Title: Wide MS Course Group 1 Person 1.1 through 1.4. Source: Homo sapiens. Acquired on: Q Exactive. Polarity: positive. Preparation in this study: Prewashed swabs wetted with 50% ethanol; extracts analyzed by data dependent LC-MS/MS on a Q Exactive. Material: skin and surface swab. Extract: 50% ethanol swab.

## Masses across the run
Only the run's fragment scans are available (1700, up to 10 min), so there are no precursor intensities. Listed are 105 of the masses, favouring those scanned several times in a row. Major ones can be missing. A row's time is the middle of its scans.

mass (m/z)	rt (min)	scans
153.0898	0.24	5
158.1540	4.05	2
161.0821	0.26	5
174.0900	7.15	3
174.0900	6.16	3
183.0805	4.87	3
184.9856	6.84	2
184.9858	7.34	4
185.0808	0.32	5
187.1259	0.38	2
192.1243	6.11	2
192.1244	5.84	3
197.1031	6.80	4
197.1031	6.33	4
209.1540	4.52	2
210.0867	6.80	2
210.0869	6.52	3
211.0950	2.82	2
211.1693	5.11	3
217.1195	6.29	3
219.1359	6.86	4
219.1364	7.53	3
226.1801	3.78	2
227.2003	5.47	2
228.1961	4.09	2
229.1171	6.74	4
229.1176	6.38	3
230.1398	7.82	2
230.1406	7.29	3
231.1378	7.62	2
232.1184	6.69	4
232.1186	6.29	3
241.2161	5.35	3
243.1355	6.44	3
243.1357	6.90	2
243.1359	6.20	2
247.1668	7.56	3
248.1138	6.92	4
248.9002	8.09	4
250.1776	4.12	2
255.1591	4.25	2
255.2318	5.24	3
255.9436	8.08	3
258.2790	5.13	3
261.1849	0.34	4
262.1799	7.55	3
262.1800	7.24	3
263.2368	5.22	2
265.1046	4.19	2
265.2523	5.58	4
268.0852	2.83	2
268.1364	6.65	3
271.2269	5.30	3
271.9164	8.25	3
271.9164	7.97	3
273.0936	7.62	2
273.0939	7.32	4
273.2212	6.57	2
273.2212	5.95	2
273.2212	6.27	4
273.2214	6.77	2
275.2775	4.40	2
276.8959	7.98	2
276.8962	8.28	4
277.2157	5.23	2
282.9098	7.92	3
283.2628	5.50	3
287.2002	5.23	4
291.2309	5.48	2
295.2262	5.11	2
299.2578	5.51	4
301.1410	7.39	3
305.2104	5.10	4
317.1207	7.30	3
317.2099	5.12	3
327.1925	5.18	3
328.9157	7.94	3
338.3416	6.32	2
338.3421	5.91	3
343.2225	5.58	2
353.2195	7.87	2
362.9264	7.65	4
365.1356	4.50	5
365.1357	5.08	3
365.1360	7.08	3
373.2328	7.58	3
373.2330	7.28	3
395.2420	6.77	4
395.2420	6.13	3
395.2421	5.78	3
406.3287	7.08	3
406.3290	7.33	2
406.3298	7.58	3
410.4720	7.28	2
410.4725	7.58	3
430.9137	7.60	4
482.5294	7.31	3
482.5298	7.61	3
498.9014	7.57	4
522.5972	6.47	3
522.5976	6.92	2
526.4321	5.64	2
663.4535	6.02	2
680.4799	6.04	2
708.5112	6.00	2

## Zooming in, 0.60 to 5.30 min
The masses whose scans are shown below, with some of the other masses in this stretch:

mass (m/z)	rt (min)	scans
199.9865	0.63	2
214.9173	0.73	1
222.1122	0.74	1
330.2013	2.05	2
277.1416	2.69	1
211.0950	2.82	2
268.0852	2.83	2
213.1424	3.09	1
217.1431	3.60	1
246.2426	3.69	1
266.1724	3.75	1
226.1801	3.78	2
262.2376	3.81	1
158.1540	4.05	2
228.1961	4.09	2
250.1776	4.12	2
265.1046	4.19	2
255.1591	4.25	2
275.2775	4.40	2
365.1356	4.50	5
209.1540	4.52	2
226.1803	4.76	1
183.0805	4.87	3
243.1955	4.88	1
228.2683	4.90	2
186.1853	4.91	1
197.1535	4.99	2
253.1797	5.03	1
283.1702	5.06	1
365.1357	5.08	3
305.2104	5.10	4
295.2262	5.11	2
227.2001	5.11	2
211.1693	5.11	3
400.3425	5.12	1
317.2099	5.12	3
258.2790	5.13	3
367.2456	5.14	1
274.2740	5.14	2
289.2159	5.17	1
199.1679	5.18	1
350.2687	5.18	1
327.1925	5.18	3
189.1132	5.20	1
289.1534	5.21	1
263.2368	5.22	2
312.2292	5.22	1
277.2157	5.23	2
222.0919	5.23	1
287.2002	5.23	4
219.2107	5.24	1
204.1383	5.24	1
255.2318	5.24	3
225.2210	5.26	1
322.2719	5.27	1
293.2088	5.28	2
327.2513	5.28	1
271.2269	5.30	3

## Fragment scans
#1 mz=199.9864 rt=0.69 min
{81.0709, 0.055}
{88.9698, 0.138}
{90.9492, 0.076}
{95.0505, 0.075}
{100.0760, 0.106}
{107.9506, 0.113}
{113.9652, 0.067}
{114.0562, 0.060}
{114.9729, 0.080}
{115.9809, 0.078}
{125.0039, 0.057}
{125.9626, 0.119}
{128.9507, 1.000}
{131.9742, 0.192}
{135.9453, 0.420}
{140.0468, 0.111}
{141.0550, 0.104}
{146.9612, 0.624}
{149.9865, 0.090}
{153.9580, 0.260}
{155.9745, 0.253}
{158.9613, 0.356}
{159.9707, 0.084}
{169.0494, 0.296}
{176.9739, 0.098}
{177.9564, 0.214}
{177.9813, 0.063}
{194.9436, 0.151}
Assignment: Likely inorganic or metal-containing ion.

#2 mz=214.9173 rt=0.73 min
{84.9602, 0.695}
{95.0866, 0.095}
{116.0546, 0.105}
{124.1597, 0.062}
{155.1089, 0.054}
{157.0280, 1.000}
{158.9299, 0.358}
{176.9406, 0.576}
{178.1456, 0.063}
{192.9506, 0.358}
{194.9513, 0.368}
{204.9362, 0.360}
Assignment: Likely inorganic or metal-containing ion.

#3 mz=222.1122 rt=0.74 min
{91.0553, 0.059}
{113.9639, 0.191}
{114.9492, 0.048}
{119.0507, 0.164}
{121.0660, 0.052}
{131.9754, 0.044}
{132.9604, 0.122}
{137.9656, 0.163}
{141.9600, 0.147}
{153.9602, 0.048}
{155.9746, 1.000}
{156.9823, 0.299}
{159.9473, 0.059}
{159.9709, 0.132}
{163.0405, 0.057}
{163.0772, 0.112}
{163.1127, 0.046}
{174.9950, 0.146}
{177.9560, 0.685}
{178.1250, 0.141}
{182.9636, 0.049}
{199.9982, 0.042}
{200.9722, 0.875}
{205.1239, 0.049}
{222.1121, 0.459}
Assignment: Composition C12H16NO3+; not identified further. A better scan would help confirm this. Some main peaks are unassigned, so the spectrum may be mixed.

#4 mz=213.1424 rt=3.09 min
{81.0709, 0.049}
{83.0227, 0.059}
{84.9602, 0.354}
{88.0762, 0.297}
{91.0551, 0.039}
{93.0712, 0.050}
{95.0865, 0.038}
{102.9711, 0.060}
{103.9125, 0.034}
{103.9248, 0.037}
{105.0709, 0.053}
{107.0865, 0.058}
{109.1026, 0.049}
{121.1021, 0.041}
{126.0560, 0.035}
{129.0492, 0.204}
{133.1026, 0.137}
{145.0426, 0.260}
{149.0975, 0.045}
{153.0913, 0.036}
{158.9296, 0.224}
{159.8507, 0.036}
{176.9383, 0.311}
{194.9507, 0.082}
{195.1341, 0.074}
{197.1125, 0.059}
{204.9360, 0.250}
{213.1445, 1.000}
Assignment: Fragments with one fitting formula: 121.1021 C9H13+, 107.0865 C8H11+. No formula scored well. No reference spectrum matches.

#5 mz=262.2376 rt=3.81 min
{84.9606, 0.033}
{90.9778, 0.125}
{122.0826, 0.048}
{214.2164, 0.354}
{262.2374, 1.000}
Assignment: Tentative composition C14H32NO3+.
Peak assignments: 214.2164 = C13H28NO+ (loss of CH4O2) | 262.2374 = C14H32NO3+ precursor

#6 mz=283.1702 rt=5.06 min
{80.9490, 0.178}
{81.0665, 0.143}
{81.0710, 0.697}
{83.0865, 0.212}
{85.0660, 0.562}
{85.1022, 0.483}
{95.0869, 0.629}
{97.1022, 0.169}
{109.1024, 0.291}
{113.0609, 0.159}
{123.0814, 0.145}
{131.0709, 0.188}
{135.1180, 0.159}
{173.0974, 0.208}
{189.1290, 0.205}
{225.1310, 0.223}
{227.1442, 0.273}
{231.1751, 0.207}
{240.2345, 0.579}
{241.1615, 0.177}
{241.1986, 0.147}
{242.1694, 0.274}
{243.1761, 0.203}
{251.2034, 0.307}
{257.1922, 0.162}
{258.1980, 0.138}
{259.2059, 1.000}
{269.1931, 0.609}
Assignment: Neutral losses: C2H2O to 241.1615. Fragments with one fitting formula: 123.0814 C8H11O+. No formula scored well. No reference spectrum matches.

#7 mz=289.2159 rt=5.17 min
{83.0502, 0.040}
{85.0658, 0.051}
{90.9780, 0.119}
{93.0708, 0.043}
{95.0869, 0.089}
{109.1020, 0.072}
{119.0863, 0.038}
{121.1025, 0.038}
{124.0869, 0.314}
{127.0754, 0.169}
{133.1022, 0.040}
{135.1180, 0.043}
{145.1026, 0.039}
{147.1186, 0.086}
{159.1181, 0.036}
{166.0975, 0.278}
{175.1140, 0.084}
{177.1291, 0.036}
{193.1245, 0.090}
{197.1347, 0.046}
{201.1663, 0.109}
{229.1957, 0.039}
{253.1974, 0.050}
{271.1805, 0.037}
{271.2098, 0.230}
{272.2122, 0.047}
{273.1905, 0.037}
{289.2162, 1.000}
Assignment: Tentative composition C19H29O2+.

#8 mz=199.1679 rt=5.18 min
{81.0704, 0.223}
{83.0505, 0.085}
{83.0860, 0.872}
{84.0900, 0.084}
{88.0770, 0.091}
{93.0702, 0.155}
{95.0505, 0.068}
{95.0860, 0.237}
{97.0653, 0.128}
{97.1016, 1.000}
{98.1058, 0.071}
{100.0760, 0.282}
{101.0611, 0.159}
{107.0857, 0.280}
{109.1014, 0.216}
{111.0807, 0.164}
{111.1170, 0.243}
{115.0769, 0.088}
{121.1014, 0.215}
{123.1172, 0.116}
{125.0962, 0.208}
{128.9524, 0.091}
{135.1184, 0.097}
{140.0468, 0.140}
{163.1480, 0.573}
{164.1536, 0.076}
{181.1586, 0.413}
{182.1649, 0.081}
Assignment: Likely formula C12H22O2 ([M+H]+, ion C12H23O2+).
Peak assignments: 81.0704 = C6H9+ (loss of C6H14O2) | 83.0860 = C6H11+ (loss of C6H12O2) | 93.0702 = C7H9+ | 95.0860 = C7H11+ (loss of C5H12O2) | 97.0653 = C6H9O+ (loss of C6H14O) | 97.1016 = C7H13+ (loss of C5H10O2) | 107.0857 = C8H11+ | 109.1014 = C8H13+ (loss of C4H10O2) | 111.0807 = C7H11O+ (loss of C5H12O) | 111.1170 = C8H15+ (loss of C4H8O2) | 121.1014 = C9H13+ | 123.1172 = C9H15+ (loss of C3H8O2) | 125.0962 = C8H13O+ (loss of C4H10O) | 163.1480 = C12H19+ (loss of 2 H2O) | 181.1586 = C12H21O+ (loss of H2O)

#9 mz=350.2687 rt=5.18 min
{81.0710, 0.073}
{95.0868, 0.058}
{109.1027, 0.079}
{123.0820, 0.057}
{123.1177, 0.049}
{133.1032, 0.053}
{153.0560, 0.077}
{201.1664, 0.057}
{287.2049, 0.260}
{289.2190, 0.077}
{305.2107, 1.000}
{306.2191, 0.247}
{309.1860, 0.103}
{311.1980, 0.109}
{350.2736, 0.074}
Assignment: Tentative composition C21H36NO3+.
Possible structures for C21H32O3 [M+NH4]+ (probability): 0.09 oxymetholone, CC12CC(=CO)C(=O)CC1CCC1C2CCC2(C)C1CCC2(C)O | 0.04 Alfaxalone, CC(=O)C1CCC2C3CCC4CC(O)CCC4(C)C3C(=O)CC12C | 0.87 not listed
Peak assignments: 81.0710 = C6H9+ | 123.1177 = C9H15+ | 153.0560 = C8H9O3+ (loss of C13H27N) | 305.2107 = C19H29O3+ (loss of C2H7N) | 306.2191 = C19H30O3+• | 350.2736 = C21H36NO3+ precursor

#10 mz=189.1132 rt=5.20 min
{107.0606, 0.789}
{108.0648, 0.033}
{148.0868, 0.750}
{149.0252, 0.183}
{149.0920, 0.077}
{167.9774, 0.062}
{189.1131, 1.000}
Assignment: Tentative composition C10H13N4+. This spectrum alone may not be enough to confirm it.
Peak assignments: 107.0606 = C6H7N2+ (loss of C4H6N2) | 148.0868 = C8H10N3+ (loss of C2H3N) | 189.1131 = C10H13N4+ precursor

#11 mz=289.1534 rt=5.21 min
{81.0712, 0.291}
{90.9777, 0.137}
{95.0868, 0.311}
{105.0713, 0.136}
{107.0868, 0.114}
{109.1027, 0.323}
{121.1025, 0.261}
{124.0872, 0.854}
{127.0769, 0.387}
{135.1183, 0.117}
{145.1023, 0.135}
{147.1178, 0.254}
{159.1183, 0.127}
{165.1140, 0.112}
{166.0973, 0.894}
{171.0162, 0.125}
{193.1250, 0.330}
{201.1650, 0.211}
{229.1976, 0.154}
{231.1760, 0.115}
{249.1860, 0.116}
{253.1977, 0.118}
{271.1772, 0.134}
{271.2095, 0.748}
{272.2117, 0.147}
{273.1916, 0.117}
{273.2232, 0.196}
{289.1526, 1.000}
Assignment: Fragments with one fitting formula: 166.0973 C8H12N3O+, 165.1140 C8H13N4+, 147.1178 C11H15+, 124.0872 C6H10N3+. No formula scored well. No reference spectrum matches.

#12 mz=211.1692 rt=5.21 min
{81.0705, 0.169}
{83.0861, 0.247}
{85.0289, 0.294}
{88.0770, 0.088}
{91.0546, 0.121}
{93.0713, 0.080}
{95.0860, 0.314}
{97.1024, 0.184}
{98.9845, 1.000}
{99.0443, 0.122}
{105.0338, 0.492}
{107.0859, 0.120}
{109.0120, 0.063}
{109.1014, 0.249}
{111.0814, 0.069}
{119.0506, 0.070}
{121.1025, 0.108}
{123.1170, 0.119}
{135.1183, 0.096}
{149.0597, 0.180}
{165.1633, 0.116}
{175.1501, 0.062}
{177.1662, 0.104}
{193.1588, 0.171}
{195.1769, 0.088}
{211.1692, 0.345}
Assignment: Likely formula C13H22O2 ([M+H]+, ion C13H23O2+).

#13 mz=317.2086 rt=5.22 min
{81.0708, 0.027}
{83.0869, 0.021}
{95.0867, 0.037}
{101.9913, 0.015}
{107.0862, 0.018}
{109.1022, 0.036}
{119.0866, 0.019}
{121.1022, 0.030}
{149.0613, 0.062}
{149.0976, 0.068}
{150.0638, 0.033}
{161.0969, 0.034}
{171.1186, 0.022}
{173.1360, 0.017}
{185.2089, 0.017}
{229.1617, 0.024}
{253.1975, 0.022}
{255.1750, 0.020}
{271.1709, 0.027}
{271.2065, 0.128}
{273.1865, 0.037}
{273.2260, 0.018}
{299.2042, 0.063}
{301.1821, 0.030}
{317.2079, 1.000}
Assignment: Composition C18H30NaO3+; not identified further. This ion alone may not settle the call.

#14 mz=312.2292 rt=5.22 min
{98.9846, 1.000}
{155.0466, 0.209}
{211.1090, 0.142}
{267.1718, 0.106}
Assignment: Likely formula C14H31O4P ([M+NH4]+, ion C14H35NO4P+). Likely class: Organic phosphoric acids and derivatives.
Possible structures for C14H31O4P [M+NH4]+ (probability): 0.11 dibutyl hexyl phosphate, CCCCCCOP(=O)(OCCCC)OCCCC | 0.04 butyl ethyl octyl phosphate, CCCCCCCCOP(=O)(OCC)OCCCC | 0.85 not listed
Peak assignments: 98.9846 = H4O4P+ | 155.0466 = C4H12O4P+ (loss of C10H23N) | 211.1090 = C8H20O4P+ (loss of C6H15N) | 267.1718 = C12H28O4P+ (loss of C2H7N)

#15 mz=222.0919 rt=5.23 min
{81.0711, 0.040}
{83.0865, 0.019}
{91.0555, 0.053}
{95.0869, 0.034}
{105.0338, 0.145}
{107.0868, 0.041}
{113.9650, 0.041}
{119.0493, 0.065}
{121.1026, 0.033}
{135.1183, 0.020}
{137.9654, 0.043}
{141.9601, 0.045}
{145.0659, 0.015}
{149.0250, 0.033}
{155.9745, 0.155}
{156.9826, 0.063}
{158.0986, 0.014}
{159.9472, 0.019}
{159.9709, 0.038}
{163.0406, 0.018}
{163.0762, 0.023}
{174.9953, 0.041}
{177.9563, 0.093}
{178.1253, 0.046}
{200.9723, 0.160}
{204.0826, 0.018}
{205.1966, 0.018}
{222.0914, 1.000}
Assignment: Reads as iron adduct ion (FeC8H22O3+).

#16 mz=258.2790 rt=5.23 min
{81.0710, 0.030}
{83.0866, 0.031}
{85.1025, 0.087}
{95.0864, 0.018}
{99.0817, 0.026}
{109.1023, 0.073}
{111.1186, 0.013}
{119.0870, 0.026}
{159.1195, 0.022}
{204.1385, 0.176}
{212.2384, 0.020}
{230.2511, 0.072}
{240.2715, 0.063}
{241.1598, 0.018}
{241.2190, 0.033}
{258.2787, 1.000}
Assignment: Tentative composition C16H36NO+.

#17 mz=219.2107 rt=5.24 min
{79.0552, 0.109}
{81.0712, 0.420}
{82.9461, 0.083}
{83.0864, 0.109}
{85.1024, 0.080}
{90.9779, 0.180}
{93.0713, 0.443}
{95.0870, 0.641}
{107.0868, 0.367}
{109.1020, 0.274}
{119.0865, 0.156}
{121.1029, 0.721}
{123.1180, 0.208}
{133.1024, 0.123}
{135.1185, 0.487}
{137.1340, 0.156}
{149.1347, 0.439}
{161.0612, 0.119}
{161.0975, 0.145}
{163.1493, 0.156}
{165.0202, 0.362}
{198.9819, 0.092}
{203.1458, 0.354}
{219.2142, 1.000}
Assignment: Composition C16H27+; not identified further. A better scan would help confirm this.

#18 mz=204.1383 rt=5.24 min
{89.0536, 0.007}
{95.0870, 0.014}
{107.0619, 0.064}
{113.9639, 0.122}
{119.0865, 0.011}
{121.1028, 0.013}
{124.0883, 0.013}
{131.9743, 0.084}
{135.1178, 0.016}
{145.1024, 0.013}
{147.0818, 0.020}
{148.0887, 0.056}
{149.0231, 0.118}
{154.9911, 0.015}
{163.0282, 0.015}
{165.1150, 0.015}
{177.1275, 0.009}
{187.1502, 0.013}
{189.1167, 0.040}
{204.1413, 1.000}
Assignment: Fragments with one fitting formula: 135.1178 C10H15+, 119.0865 C9H11+. No formula scored well. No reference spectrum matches.

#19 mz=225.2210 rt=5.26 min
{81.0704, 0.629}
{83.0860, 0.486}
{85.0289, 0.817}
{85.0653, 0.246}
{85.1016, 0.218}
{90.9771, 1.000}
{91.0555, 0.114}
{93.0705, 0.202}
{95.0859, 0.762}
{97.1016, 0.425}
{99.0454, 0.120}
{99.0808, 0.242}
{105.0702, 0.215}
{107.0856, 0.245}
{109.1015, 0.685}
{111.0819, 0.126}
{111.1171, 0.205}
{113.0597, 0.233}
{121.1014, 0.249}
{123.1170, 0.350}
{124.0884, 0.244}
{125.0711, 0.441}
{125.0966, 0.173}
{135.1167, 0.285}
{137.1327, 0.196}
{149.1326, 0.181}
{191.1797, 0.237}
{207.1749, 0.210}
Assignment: Likely formula C15H28O ([M+H]+, ion C15H29O+).
Possible structures for C15H28O [M+H]+ (probability): 0.09 Cyclopentadecanone, O=C1CCCCCCCCCCCCCC1 | 0.03 Pentadec-8-en-2-one, CCCCCCC=CCCCCCC(C)=O | 0.88 not listed
Peak assignments: 81.0704 = C6H9+ (loss of C9H20O) | 83.0860 = C6H11+ (loss of C9H18O) | 85.0653 = C5H9O+ (loss of C10H20) | 85.1016 = C6H13+ (loss of C9H16O) | 93.0705 = C7H9+ | 95.0859 = C7H11+ (loss of C8H18O) | 97.1016 = C7H13+ (loss of C8H16O) | 99.0808 = C6H11O+ (loss of C9H18) | 107.0856 = C8H11+ | 109.1015 = C8H13+ (loss of C7H16O) | 111.1171 = C8H15+ (loss of C7H14O) | 121.1014 = C9H13+ | 123.1170 = C9H15+ (loss of C6H14O) | 125.0966 = C8H13O+ (loss of C7H16) | 137.1327 = C10H17+ (loss of C5H12O) | 191.1797 = C14H23+

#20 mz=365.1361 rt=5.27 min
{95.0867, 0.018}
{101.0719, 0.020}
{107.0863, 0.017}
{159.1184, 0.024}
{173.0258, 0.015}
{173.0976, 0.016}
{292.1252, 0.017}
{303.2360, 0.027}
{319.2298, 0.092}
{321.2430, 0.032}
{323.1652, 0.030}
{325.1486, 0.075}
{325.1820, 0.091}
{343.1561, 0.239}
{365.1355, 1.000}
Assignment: Tentative composition C20H22NaO5+. A better scan would help confirm this.

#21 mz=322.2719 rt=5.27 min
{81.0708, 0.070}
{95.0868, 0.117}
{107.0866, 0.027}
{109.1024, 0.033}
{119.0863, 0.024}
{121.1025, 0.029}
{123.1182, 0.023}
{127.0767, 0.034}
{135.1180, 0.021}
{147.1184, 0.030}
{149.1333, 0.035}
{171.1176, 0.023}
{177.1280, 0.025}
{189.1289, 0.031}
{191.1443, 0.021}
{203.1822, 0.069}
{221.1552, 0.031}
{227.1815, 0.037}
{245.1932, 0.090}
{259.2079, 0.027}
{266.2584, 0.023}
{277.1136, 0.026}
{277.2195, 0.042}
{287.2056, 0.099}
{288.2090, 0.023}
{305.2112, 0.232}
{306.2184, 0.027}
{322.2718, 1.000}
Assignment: Composition C18H37NNaO2+; not identified further. This ion alone may not settle the call.

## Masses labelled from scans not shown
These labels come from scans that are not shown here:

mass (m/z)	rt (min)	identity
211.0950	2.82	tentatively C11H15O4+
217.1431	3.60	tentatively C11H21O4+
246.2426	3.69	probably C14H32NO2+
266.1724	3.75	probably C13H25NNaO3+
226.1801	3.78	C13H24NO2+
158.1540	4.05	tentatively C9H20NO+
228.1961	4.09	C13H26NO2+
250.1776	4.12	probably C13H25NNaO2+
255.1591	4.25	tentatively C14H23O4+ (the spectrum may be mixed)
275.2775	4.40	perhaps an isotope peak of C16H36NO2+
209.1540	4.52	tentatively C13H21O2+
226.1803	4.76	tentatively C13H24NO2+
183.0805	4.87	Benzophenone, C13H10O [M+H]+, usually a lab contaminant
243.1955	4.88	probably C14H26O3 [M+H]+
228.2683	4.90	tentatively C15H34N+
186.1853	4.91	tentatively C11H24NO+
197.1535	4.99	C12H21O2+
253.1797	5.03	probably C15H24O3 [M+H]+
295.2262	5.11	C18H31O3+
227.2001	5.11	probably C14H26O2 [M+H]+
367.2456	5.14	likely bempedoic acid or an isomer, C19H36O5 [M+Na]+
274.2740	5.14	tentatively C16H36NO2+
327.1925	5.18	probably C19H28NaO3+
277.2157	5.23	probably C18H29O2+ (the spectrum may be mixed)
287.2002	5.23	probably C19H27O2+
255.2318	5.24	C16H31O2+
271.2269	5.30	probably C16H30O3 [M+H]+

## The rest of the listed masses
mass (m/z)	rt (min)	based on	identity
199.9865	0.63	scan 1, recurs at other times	probably an inorganic or metal-containing ion (perhaps background, or a peak's tail)
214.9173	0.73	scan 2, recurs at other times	probably an inorganic or metal-containing ion (perhaps background, or a peak's tail)
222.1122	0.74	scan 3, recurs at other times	probably C12H16NO3+ (the spectrum may be mixed) (perhaps background, or a peak's tail)
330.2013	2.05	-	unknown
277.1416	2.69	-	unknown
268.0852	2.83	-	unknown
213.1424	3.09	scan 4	unknown
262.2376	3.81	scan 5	tentatively C14H32NO3+
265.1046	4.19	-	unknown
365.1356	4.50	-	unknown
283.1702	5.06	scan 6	unknown
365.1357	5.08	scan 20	tentatively C20H22NaO5+
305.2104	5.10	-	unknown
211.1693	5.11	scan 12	probably C13H22O2 [M+H]+
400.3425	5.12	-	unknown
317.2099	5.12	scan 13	probably C18H30NaO3+
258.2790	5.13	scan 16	tentatively C16H36NO+
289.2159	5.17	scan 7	tentatively C19H29O2+
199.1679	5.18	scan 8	probably C12H22O2 [M+H]+
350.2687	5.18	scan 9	tentatively C21H36NO3+
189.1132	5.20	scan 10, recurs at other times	tentatively C10H13N4+ (perhaps background, or a peak's tail)
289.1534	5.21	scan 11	unknown
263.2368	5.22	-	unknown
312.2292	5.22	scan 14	probably C14H31O4P [M+NH4]+
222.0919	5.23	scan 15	probably an iron adduct ion
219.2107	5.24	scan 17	probably C16H27+
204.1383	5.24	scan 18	unknown
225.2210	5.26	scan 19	probably C15H28O [M+H]+
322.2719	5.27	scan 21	probably C18H37NNaO2+
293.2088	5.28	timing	probably [M+Na]+ of the molecule that gives 271.2269 (C16H30O3)
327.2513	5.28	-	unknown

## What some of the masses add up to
- At 5.30 min, 2 masses probably come from one molecule, C16H30O3: 271.2269 [M+H]+ and 293.2088 [M+Na]+.